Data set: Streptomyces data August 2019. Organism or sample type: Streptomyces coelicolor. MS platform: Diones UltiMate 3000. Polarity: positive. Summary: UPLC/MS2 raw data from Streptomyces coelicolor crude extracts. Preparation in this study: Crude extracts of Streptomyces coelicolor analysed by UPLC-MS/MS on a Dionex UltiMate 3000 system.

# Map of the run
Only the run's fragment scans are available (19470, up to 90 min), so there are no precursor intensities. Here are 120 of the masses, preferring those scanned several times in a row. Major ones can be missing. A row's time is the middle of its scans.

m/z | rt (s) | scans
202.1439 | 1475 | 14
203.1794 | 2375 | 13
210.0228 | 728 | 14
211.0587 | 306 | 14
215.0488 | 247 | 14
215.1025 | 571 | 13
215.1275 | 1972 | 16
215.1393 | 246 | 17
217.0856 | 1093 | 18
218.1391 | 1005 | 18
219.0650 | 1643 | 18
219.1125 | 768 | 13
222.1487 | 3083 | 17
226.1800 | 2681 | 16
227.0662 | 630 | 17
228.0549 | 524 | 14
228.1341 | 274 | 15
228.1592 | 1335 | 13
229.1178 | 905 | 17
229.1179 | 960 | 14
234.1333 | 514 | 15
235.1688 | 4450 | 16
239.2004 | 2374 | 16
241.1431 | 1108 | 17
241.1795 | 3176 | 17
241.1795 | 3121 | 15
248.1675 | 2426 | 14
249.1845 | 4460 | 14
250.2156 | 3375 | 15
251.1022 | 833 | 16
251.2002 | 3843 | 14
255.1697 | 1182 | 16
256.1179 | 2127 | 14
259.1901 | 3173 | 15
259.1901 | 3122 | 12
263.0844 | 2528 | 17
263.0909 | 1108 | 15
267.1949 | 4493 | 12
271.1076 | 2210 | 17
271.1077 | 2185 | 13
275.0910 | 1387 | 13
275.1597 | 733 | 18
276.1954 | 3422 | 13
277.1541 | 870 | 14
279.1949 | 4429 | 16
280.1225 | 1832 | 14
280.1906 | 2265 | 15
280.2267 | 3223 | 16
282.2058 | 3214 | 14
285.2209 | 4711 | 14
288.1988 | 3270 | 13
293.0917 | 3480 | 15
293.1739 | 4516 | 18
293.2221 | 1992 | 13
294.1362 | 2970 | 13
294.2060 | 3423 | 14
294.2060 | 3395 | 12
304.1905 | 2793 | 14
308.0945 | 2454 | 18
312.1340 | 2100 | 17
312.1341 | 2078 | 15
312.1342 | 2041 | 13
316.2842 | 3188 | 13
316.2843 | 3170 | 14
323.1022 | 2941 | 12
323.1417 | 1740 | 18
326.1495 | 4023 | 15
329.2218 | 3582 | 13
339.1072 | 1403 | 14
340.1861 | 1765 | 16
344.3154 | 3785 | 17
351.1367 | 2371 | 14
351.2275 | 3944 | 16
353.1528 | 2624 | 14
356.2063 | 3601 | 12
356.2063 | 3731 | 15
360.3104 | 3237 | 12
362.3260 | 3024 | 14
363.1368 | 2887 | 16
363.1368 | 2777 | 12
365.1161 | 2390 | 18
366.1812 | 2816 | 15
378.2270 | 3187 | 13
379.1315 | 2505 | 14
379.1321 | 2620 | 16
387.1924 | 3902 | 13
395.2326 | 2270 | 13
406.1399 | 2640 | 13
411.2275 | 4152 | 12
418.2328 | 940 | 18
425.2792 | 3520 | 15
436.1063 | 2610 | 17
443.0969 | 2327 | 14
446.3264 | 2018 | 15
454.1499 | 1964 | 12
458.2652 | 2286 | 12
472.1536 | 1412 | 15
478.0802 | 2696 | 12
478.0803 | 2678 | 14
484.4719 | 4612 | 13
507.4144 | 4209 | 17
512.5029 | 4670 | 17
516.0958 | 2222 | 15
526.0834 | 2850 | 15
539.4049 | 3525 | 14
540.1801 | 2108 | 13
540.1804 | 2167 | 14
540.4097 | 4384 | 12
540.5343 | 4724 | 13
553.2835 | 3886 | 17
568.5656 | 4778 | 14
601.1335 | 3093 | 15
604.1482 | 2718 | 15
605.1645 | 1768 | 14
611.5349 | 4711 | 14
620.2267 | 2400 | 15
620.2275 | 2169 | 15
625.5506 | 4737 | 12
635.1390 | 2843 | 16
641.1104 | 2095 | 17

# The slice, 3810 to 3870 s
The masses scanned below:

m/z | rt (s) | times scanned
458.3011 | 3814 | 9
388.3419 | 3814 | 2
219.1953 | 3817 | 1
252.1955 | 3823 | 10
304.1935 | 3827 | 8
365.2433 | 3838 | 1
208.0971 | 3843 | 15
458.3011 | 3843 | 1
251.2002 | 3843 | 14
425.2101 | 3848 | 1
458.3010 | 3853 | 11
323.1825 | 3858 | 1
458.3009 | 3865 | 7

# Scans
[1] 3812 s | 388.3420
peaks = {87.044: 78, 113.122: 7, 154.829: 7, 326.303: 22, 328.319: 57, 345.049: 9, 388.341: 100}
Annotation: Best ion formula, uncertain: C22H46NO4+.
Fragment ions: m/z 87.044 C4H7O2+ | m/z 326.303 C20H40NO2+ (C2H6O2 lost) | m/z 328.319 C20H42NO2+ (C2H4O2 lost) | m/z 388.341 precursor

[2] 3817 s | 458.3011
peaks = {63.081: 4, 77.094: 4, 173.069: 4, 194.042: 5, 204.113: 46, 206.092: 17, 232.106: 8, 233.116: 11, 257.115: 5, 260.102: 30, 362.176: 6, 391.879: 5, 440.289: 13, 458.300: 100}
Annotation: Composition C26H40N3O4+; not identified further. A better scan would help confirm this.
Fragment ions: m/z 173.069 C10H9N2O+ | m/z 204.113 C11H14N3O+ | m/z 206.092 C10H12N3O2+ | m/z 232.106 C12H14N3O2+ | m/z 233.116 C14H17O3+ | m/z 260.102 C13H14N3O3+ (C13H26O lost) | m/z 440.289 C26H38N3O3+ (H2O lost) | m/z 458.300 precursor

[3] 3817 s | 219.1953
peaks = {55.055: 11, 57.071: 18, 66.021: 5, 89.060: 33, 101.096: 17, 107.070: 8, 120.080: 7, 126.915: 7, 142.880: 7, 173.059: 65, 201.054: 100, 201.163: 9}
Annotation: Best ion formula, uncertain: C12H27O3+. Some main peaks are unassigned, so the spectrum may be mixed.

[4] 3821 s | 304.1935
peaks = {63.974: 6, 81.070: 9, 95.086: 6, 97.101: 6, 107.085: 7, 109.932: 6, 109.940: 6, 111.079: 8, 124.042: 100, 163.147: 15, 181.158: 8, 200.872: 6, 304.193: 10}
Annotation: Best ion formula, uncertain: C15H30NO3S+.
Fragment ions: m/z 81.070 C6H9+ | m/z 95.086 C7H11+ | m/z 97.101 C7H13+ | m/z 107.085 C8H11+ | m/z 111.079 C7H11O+ (C8H19NO2S lost) | m/z 124.042 C3H10NO2S+ (C12H20O lost) | m/z 163.147 C12H19+ | m/z 181.158 C12H21O+ (C3H9NO2S lost) | m/z 304.193 precursor

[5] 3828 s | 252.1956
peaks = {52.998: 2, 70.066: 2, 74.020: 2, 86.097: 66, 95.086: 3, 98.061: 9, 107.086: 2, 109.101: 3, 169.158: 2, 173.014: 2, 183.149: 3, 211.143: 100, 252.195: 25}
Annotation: Composition C15H26NO2+; not identified further. Some main peaks are unassigned, so the spectrum may be mixed.

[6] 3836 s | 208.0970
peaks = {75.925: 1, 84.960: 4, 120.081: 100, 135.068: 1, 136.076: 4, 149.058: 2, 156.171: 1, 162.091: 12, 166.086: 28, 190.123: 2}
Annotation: C11H13NO3, seen as [M+H]+. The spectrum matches N-acetylphenylalanine, CC(=O)NC(Cc1ccccc1)C(=O)O (MSI level 2). Belongs to Organic acids and derivatives / Carboxylic acids and derivatives.
Fragment ions: m/z 120.081 C8H10N+ phenylalanine immonium | m/z 149.058 C9H9O2+ (C2H5NO lost) | m/z 162.091 C10H12NO+ (CH2O2 lost) | m/z 166.086 C9H12NO2+ (C2H2O lost)

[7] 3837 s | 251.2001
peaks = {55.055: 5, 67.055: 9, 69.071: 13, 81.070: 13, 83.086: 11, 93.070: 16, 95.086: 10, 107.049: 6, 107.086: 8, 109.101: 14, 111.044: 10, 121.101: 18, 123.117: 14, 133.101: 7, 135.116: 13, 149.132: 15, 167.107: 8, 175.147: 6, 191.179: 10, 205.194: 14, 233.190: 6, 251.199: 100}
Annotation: C16H27O2+; most likely C16H26O2 as [M+H]+. No structure assigned.
Fragment ions: m/z 55.055 C4H7+ (C12H20O2 lost) | m/z 67.055 C5H7+ (C11H20O2 lost) | m/z 69.071 C5H9+ (C11H18O2 lost) | m/z 81.070 C6H9+ (C10H18O2 lost) | m/z 83.086 C6H11+ (C10H16O2 lost) | m/z 93.070 C7H9+ (C9H18O2 lost) | m/z 95.086 C7H11+ (C9H16O2 lost) | m/z 107.049 C7H7O+ (C9H20O lost) | m/z 107.086 C8H11+ (C8H16O2 lost) | m/z 109.101 C8H13+ (C8H14O2 lost) | m/z 111.044 C6H7O2+ (C10H20 lost) | m/z 121.101 C9H13+ (C7H14O2 lost) | m/z 123.117 C9H15+ (C7H12O2 lost) | m/z 133.101 C10H13+ (C6H14O2 lost) | m/z 135.116 C10H15+ (C6H12O2 lost) | m/z 149.132 C11H17+ (C5H10O2 lost) | m/z 167.107 C10H15O2+ (C6H12 lost) | m/z 175.147 C13H19+ (C3H8O2 lost) | m/z 191.179 C14H23+ (C2H4O2 lost) | m/z 205.194 C15H25+ (CH2O2 lost) | m/z 233.190 C16H25O+ (H2O lost) | m/z 251.199 precursor
Candidates for C16H26O2 [M+H]+, with the chance of each: Sclareolide, CC1(C)CCCC2(C)C1CCC1(C)OC(=O)CC12, p=0.11 | other, p=0.89

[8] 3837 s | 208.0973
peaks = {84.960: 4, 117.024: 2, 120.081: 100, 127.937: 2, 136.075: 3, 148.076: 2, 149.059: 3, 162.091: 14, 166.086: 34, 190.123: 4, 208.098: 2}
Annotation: [M+H]+ of N-acetylphenylalanine (C11H13NO3); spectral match. c1cccc(CC(NC(C)=O)C(=O)O)c1. Class: Organic acids and derivatives > Carboxylic acids and derivatives.
Fragment ions: m/z 120.081 C8H10N+ phenylalanine immonium | m/z 149.059 C9H9O2+ (C2H5NO lost) | m/z 162.091 C10H12NO+ (CH2O2 lost) | m/z 166.086 C9H12NO2+ (C2H2O lost) | m/z 208.098 precursor

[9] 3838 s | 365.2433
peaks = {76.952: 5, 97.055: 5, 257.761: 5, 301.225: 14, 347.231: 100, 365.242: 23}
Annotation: C20H33N2O4+; most likely C20H32N2O4 as [M+H]+. No structure assigned.
Fragment ions: m/z 301.225 C19H29N2O+ (CH2O2 + H2O lost) | m/z 347.231 C20H31N2O3+ (H2O lost) | m/z 365.242 precursor

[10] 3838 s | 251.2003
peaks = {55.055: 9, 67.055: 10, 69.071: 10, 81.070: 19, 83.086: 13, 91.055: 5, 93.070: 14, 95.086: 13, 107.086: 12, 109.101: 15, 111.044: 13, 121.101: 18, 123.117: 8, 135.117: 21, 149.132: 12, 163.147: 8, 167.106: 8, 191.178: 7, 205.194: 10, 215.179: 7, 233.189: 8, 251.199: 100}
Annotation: C16H27O2+; most likely C16H26O2 as [M+H]+. No structure assigned.
Fragment ions: m/z 55.055 C4H7+ (C12H20O2 lost) | m/z 67.055 C5H7+ (C11H20O2 lost) | m/z 69.071 C5H9+ (C11H18O2 lost) | m/z 81.070 C6H9+ (C10H18O2 lost) | m/z 83.086 C6H11+ (C10H16O2 lost) | m/z 91.055 C7H7+ (C9H20O2 lost) | m/z 93.070 C7H9+ (C9H18O2 lost) | m/z 95.086 C7H11+ (C9H16O2 lost) | m/z 107.086 C8H11+ (C8H16O2 lost) | m/z 109.101 C8H13+ (C8H14O2 lost) | m/z 111.044 C6H7O2+ (C10H20 lost) | m/z 121.101 C9H13+ (C7H14O2 lost) | m/z 123.117 C9H15+ (C7H12O2 lost) | m/z 135.117 C10H15+ (C6H12O2 lost) | m/z 149.132 C11H17+ (C5H10O2 lost) | m/z 163.147 C12H19+ (C4H8O2 lost) | m/z 167.106 C10H15O2+ (C6H12 lost) | m/z 191.178 C14H23+ (C2H4O2 lost) | m/z 205.194 C15H25+ (CH2O2 lost) | m/z 215.179 C16H23+ (2 H2O lost) | m/z 233.189 C16H25O+ (H2O lost) | m/z 251.199 precursor
Candidates for C16H26O2 [M+H]+, with the chance of each: Sclareolide, CC1(C)CCCC2(C)C1CCC1(C)OC(=O)CC12, p=0.11 | other, p=0.89

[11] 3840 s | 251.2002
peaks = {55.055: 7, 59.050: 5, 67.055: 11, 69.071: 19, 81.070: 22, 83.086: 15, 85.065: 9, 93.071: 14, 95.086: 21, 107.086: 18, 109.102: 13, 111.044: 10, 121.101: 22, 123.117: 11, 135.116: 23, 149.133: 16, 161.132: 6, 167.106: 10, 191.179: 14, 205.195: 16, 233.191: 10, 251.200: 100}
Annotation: C16H27O2+; most likely C16H26O2 as [M+H]+. No structure assigned.
Fragment ions: m/z 67.055 C5H7+ (C11H20O2 lost) | m/z 69.071 C5H9+ (C11H18O2 lost) | m/z 81.070 C6H9+ (C10H18O2 lost) | m/z 83.086 C6H11+ (C10H16O2 lost) | m/z 85.065 C5H9O+ (C11H18O lost) | m/z 93.071 C7H9+ (C9H18O2 lost) | m/z 95.086 C7H11+ (C9H16O2 lost) | m/z 107.086 C8H11+ (C8H16O2 lost) | m/z 109.102 C8H13+ (C8H14O2 lost) | m/z 111.044 C6H7O2+ (C10H20 lost) | m/z 121.101 C9H13+ (C7H14O2 lost) | m/z 123.117 C9H15+ (C7H12O2 lost) | m/z 135.116 C10H15+ (C6H12O2 lost) | m/z 149.133 C11H17+ (C5H10O2 lost) | m/z 161.132 C12H17+ (C4H10O2 lost) | m/z 167.106 C10H15O2+ (C6H12 lost) | m/z 191.179 C14H23+ (C2H4O2 lost) | m/z 205.195 C15H25+ (CH2O2 lost) | m/z 233.191 C16H25O+ (H2O lost) | m/z 251.200 precursor

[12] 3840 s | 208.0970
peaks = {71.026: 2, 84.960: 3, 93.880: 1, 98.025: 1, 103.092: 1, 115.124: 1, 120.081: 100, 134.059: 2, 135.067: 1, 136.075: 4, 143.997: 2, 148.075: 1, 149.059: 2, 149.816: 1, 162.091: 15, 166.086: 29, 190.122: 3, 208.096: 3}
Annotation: N-acetylphenylalanine, C11H13NO3, [M+H]+, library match (level 2). SMILES O=C(O)C(Cc1ccccc1)NC(C)=O. Class: Organic acids and derivatives / Carboxylic acids and derivatives.
Fragment ions: m/z 120.081 C8H10N+ phenylalanine immonium | m/z 149.059 C9H9O2+ (C2H5NO lost) | m/z 162.091 C10H12NO+ (CH2O2 lost) | m/z 166.086 C9H12NO2+ (C2H2O lost) | m/z 208.096 precursor

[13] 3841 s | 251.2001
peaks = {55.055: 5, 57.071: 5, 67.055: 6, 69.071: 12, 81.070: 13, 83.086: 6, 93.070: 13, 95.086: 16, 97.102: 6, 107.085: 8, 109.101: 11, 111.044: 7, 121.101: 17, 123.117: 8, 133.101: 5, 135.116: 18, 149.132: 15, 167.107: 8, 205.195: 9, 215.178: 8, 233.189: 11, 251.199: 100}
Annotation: C16H27O2+; most likely C16H26O2 as [M+H]+. No structure assigned.
Fragment ions: m/z 55.055 C4H7+ (C12H20O2 lost) | m/z 57.071 C4H9+ (C12H18O2 lost) | m/z 67.055 C5H7+ (C11H20O2 lost) | m/z 69.071 C5H9+ (C11H18O2 lost) | m/z 81.070 C6H9+ (C10H18O2 lost) | m/z 83.086 C6H11+ (C10H16O2 lost) | m/z 93.070 C7H9+ (C9H18O2 lost) | m/z 95.086 C7H11+ (C9H16O2 lost) | m/z 97.102 C7H13+ (C9H14O2 lost) | m/z 107.085 C8H11+ (C8H16O2 lost) | m/z 109.101 C8H13+ (C8H14O2 lost) | m/z 111.044 C6H7O2+ (C10H20 lost) | m/z 121.101 C9H13+ (C7H14O2 lost) | m/z 123.117 C9H15+ (C7H12O2 lost) | m/z 133.101 C10H13+ (C6H14O2 lost) | m/z 135.116 C10H15+ (C6H12O2 lost) | m/z 149.132 C11H17+ (C5H10O2 lost) | m/z 167.107 C10H15O2+ (C6H12 lost) | m/z 205.195 C15H25+ (CH2O2 lost) | m/z 215.178 C16H23+ (2 H2O lost) | m/z 233.189 C16H25O+ (H2O lost) | m/z 251.199 precursor
Candidates for C16H26O2 [M+H]+, with the chance of each: Sclareolide, CC1(C)CCCC2(C)C1CCC1(C)OC(=O)CC12, p=0.11 | other, p=0.89

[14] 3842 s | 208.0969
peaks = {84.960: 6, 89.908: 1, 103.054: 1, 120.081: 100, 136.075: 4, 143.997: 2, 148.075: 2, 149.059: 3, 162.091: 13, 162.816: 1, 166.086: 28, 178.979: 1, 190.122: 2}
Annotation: Putatively N-acetylphenylalanine (C11H13NO3, [M+H]+): CC(=O)NC(Cc1ccccc1)C(=O)O. Compound class: Organic acids and derivatives / Carboxylic acids and derivatives.
Fragment ions: m/z 103.054 C8H7+ (C3H7NO3 lost) | m/z 120.081 C8H10N+ phenylalanine immonium | m/z 149.059 C9H9O2+ (C2H5NO lost) | m/z 162.091 C10H12NO+ (CH2O2 lost) | m/z 166.086 C9H12NO2+ (C2H2O lost)

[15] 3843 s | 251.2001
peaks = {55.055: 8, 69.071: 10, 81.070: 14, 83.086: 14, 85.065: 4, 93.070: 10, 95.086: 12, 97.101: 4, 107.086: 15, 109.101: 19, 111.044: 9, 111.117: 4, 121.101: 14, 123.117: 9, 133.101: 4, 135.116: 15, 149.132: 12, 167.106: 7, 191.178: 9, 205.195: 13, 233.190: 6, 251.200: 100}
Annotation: C16H27O2+; most likely C16H26O2 as [M+H]+. No structure assigned.
Fragment ions: m/z 55.055 C4H7+ (C12H20O2 lost) | m/z 69.071 C5H9+ (C11H18O2 lost) | m/z 81.070 C6H9+ (C10H18O2 lost) | m/z 83.086 C6H11+ (C10H16O2 lost) | m/z 85.065 C5H9O+ (C11H18O lost) | m/z 93.070 C7H9+ (C9H18O2 lost) | m/z 95.086 C7H11+ (C9H16O2 lost) | m/z 97.101 C7H13+ (C9H14O2 lost) | m/z 107.086 C8H11+ (C8H16O2 lost) | m/z 109.101 C8H13+ (C8H14O2 lost) | m/z 111.044 C6H7O2+ (C10H20 lost) | m/z 111.117 C8H15+ (C8H12O2 lost) | m/z 121.101 C9H13+ (C7H14O2 lost) | m/z 123.117 C9H15+ (C7H12O2 lost) | m/z 133.101 C10H13+ (C6H14O2 lost) | m/z 135.116 C10H15+ (C6H12O2 lost) | m/z 149.132 C11H17+ (C5H10O2 lost) | m/z 167.106 C10H15O2+ (C6H12 lost) | m/z 191.178 C14H23+ (C2H4O2 lost) | m/z 205.195 C15H25+ (CH2O2 lost) | m/z 233.190 C16H25O+ (H2O lost) | m/z 251.200 precursor
Candidates for C16H26O2 [M+H]+, with the chance of each: Sclareolide, CC1(C)CCCC2(C)C1CCC1(C)OC(=O)CC12, p=0.11 | other, p=0.89

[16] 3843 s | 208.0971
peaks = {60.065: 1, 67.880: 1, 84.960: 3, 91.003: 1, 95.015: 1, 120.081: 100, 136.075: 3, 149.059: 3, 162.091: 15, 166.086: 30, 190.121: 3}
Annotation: Neutral formula C11H13NO3 ([M+H]+); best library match N-acetylphenylalanine, SMILES CC(=O)NC(Cc1ccccc1)C(=O)O. (Organic acids and derivatives / Carboxylic acids and derivatives).
Fragment ions: m/z 120.081 C8H10N+ phenylalanine immonium | m/z 149.059 C9H9O2+ (C2H5NO lost) | m/z 162.091 C10H12NO+ (CH2O2 lost) | m/z 166.086 C9H12NO2+ (C2H2O lost)

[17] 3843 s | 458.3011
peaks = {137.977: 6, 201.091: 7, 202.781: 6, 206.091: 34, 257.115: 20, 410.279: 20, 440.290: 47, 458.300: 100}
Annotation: Composition C26H40N3O4+; not identified further.
Fragment ions: m/z 201.091 C13H13O2+ | m/z 206.091 C10H12N3O2+ | m/z 257.115 C14H15N3O2+• | m/z 410.279 C25H36N3O2+ (CH4O2 lost) | m/z 440.290 C26H38N3O3+ (H2O lost) | m/z 458.300 precursor

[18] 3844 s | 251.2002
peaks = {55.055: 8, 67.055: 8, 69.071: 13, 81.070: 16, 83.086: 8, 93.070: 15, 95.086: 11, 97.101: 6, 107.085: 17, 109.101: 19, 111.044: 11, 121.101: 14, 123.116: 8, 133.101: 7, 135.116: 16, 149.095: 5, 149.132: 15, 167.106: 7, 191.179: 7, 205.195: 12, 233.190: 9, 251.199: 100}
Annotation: C16H27O2+; most likely C16H26O2 as [M+H]+. No structure assigned.
Fragment ions: m/z 55.055 C4H7+ (C12H20O2 lost) | m/z 67.055 C5H7+ (C11H20O2 lost) | m/z 69.071 C5H9+ (C11H18O2 lost) | m/z 81.070 C6H9+ (C10H18O2 lost) | m/z 83.086 C6H11+ (C10H16O2 lost) | m/z 93.070 C7H9+ (C9H18O2 lost) | m/z 95.086 C7H11+ (C9H16O2 lost) | m/z 97.101 C7H13+ (C9H14O2 lost) | m/z 107.085 C8H11+ (C8H16O2 lost) | m/z 109.101 C8H13+ (C8H14O2 lost) | m/z 111.044 C6H7O2+ (C10H20 lost) | m/z 121.101 C9H13+ (C7H14O2 lost) | m/z 123.116 C9H15+ (C7H12O2 lost) | m/z 133.101 C10H13+ (C6H14O2 lost) | m/z 135.116 C10H15+ (C6H12O2 lost) | m/z 149.095 C10H13O+ (C6H14O lost) | m/z 149.132 C11H17+ (C5H10O2 lost) | m/z 167.106 C10H15O2+ (C6H12 lost) | m/z 191.179 C14H23+ (C2H4O2 lost) | m/z 205.195 C15H25+ (CH2O2 lost) | m/z 233.190 C16H25O+ (H2O lost) | m/z 251.199 precursor
Candidates for C16H26O2 [M+H]+, with the chance of each: Sclareolide, CC1(C)CCCC2(C)C1CCC1(C)OC(=O)CC12, p=0.11 | other, p=0.89

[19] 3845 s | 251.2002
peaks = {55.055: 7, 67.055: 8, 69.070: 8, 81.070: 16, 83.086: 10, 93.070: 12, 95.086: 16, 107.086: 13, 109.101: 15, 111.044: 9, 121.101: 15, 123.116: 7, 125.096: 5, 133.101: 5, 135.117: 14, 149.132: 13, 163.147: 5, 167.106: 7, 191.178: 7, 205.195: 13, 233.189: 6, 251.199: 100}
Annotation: C16H27O2+; most likely C16H26O2 as [M+H]+. No structure assigned.
Fragment ions: m/z 55.055 C4H7+ (C12H20O2 lost) | m/z 67.055 C5H7+ (C11H20O2 lost) | m/z 69.070 C5H9+ (C11H18O2 lost) | m/z 81.070 C6H9+ (C10H18O2 lost) | m/z 83.086 C6H11+ (C10H16O2 lost) | m/z 93.070 C7H9+ (C9H18O2 lost) | m/z 95.086 C7H11+ (C9H16O2 lost) | m/z 107.086 C8H11+ (C8H16O2 lost) | m/z 109.101 C8H13+ (C8H14O2 lost) | m/z 111.044 C6H7O2+ (C10H20 lost) | m/z 121.101 C9H13+ (C7H14O2 lost) | m/z 123.116 C9H15+ (C7H12O2 lost) | m/z 125.096 C8H13O+ (C8H14O lost) | m/z 133.101 C10H13+ (C6H14O2 lost) | m/z 135.117 C10H15+ (C6H12O2 lost) | m/z 149.132 C11H17+ (C5H10O2 lost) | m/z 163.147 C12H19+ (C4H8O2 lost) | m/z 167.106 C10H15O2+ (C6H12 lost) | m/z 191.178 C14H23+ (C2H4O2 lost) | m/z 205.195 C15H25+ (CH2O2 lost) | m/z 233.189 C16H25O+ (H2O lost) | m/z 251.199 precursor
Candidates for C16H26O2 [M+H]+, with the chance of each: Sclareolide, CC1(C)CCCC2(C)C1CCC1(C)OC(=O)CC12, p=0.11 | other, p=0.89

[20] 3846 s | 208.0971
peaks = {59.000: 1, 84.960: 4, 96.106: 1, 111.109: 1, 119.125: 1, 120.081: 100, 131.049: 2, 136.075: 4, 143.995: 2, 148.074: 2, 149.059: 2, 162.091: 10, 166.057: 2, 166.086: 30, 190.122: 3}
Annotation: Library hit: N-acetylphenylalanine; C11H13NO3; [M+H]+; CC(=O)NC(Cc1ccccc1)C(=O)O. Compound class: Organic acids and derivatives / Carboxylic acids and derivatives.
Fragment ions: m/z 120.081 C8H10N+ phenylalanine immonium | m/z 131.049 C9H7O+ (C2H7NO2 lost) | m/z 149.059 C9H9O2+ (C2H5NO lost) | m/z 162.091 C10H12NO+ (CH2O2 lost) | m/z 166.086 C9H12NO2+ (C2H2O lost)

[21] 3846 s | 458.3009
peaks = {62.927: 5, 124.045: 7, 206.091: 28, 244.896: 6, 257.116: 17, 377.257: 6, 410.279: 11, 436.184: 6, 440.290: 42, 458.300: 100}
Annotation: Composition C26H40N3O4+; not identified further.
Fragment ions: m/z 206.091 C10H12N3O2+ | m/z 257.116 C16H17O3+ | m/z 377.257 C25H33N2O+ | m/z 410.279 C25H36N3O2+ (CH4O2 lost) | m/z 440.290 C26H38N3O3+ (H2O lost) | m/z 458.300 precursor

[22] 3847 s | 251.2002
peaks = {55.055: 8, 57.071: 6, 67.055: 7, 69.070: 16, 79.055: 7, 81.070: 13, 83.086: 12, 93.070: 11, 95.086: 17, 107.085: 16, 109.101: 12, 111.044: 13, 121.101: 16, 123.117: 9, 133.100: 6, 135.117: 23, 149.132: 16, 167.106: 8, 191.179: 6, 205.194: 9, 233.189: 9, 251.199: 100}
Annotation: C16H27O2+; most likely C16H26O2 as [M+H]+. No structure assigned.
Fragment ions: m/z 55.055 C4H7+ (C12H20O2 lost) | m/z 57.071 C4H9+ (C12H18O2 lost) | m/z 67.055 C5H7+ (C11H20O2 lost) | m/z 69.070 C5H9+ (C11H18O2 lost) | m/z 79.055 C6H7+ (C10H20O2 lost) | m/z 81.070 C6H9+ (C10H18O2 lost) | m/z 83.086 C6H11+ (C10H16O2 lost) | m/z 93.070 C7H9+ (C9H18O2 lost) | m/z 95.086 C7H11+ (C9H16O2 lost) | m/z 107.085 C8H11+ (C8H16O2 lost) | m/z 109.101 C8H13+ (C8H14O2 lost) | m/z 111.044 C6H7O2+ (C10H20 lost) | m/z 121.101 C9H13+ (C7H14O2 lost) | m/z 123.117 C9H15+ (C7H12O2 lost) | m/z 133.100 C10H13+ (C6H14O2 lost) | m/z 135.117 C10H15+ (C6H12O2 lost) | m/z 149.132 C11H17+ (C5H10O2 lost) | m/z 167.106 C10H15O2+ (C6H12 lost) | m/z 191.179 C14H23+ (C2H4O2 lost) | m/z 205.194 C15H25+ (CH2O2 lost) | m/z 233.189 C16H25O+ (H2O lost) | m/z 251.199 precursor
Candidates for C16H26O2 [M+H]+, with the chance of each: Sclareolide, CC1(C)CCCC2(C)C1CCC1(C)OC(=O)CC12, p=0.11 | other, p=0.89

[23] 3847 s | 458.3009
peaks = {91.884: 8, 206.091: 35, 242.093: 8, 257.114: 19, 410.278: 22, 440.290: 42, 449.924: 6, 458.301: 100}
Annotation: Composition C26H40N3O4+; not identified further.
Fragment ions: m/z 206.091 C10H12N3O2+ | m/z 257.114 C14H15N3O2+• | m/z 410.278 C25H36N3O2+ (CH4O2 lost) | m/z 440.290 C26H38N3O3+ (H2O lost) | m/z 458.301 precursor

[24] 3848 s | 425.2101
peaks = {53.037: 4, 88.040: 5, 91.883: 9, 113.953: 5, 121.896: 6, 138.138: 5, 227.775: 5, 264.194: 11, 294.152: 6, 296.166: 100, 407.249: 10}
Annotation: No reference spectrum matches. Ranked ion formulas (unconfirmed): C21H33N2O5S+ 0.08. Losses from the precursor: C5H7NO3 to 296.166.

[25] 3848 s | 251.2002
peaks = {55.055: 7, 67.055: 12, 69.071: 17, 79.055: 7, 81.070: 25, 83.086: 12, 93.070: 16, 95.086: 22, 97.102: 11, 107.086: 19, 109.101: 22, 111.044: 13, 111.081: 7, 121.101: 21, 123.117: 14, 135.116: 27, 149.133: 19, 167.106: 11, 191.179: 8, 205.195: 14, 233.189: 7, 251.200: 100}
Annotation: Composition C16H27O2+; not identified further. Likely class: Fatty Acyls.
Fragment ions: m/z 67.055 C5H7+ (C11H20O2 lost) | m/z 69.071 C5H9+ (C11H18O2 lost) | m/z 79.055 C6H7+ (C10H20O2 lost) | m/z 81.070 C6H9+ (C10H18O2 lost) | m/z 83.086 C6H11+ (C10H16O2 lost) | m/z 93.070 C7H9+ (C9H18O2 lost) | m/z 95.086 C7H11+ (C9H16O2 lost) | m/z 97.102 C7H13+ (C9H14O2 lost) | m/z 107.086 C8H11+ (C8H16O2 lost) | m/z 109.101 C8H13+ (C8H14O2 lost) | m/z 111.044 C6H7O2+ (C10H20 lost) | m/z 111.081 C7H11O+ (C9H16O lost) | m/z 121.101 C9H13+ (C7H14O2 lost) | m/z 123.117 C9H15+ (C7H12O2 lost) | m/z 135.116 C10H15+ (C6H12O2 lost) | m/z 149.133 C11H17+ (C5H10O2 lost) | m/z 167.106 C10H15O2+ (C6H12 lost) | m/z 191.179 C14H23+ (C2H4O2 lost) | m/z 205.195 C15H25+ (CH2O2 lost) | m/z 233.189 C16H25O+ (H2O lost) | m/z 251.200 precursor

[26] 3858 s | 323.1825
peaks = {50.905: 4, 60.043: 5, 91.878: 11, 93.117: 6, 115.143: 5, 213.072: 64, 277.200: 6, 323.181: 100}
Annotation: Best ion formula, uncertain: C16H28NaO5+.
Fragment ions: m/z 213.072 C8H14NaO5+ (C8H14 lost) | m/z 323.181 precursor

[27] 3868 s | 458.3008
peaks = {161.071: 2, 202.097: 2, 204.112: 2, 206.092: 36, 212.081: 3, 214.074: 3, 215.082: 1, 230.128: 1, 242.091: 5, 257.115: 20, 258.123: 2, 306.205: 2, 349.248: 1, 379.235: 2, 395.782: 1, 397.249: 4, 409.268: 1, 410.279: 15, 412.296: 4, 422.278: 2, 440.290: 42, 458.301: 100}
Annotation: Composition C26H40N3O4+; not identified further.
Fragment ions: m/z 161.071 C9H9N2O+ | m/z 204.112 C11H14N3O+ | m/z 206.092 C10H12N3O2+ | m/z 212.081 C12H10N3O+ | m/z 242.091 C13H12N3O2+ | m/z 258.123 C14H16N3O2+ | m/z 379.235 C24H31N2O2+ | m/z 397.249 C24H33N2O3+ (C2H7NO lost) | m/z 410.279 C25H36N3O2+ (CH4O2 lost) | m/z 412.296 C25H38N3O2+ (CH2O2 lost) | m/z 422.278 C26H36N3O2+ (2 H2O lost) | m/z 440.290 C26H38N3O3+ (H2O lost) | m/z 458.301 precursor

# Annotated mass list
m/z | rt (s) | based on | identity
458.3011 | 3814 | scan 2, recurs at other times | probably C26H40N3O4+ (perhaps background, or a peak's tail)
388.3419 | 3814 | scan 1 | tentatively C22H46NO4+
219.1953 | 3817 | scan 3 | tentatively C12H27O3+ (the spectrum may be mixed)
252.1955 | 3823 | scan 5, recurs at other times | probably C15H26NO2+ (the spectrum may be mixed) (perhaps background, or a peak's tail)
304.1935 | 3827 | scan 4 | tentatively C15H30NO3S+
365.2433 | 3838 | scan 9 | probably C20H32N2O4 [M+H]+
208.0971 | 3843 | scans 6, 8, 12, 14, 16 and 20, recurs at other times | putatively N-acetylphenylalanine, C11H13NO3 [M+H]+ (perhaps background, or a peak's tail)
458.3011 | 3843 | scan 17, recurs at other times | C26H40N3O4+ (perhaps background, or a peak's tail)
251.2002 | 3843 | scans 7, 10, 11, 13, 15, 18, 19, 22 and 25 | probably C16H26O2 [M+H]+
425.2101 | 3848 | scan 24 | not assigned
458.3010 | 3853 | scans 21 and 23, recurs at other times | C26H40N3O4+ (perhaps background, or a peak's tail)
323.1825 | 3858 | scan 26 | tentatively C16H28NaO5+
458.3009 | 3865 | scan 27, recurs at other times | C26H40N3O4+ (perhaps background, or a peak's tail)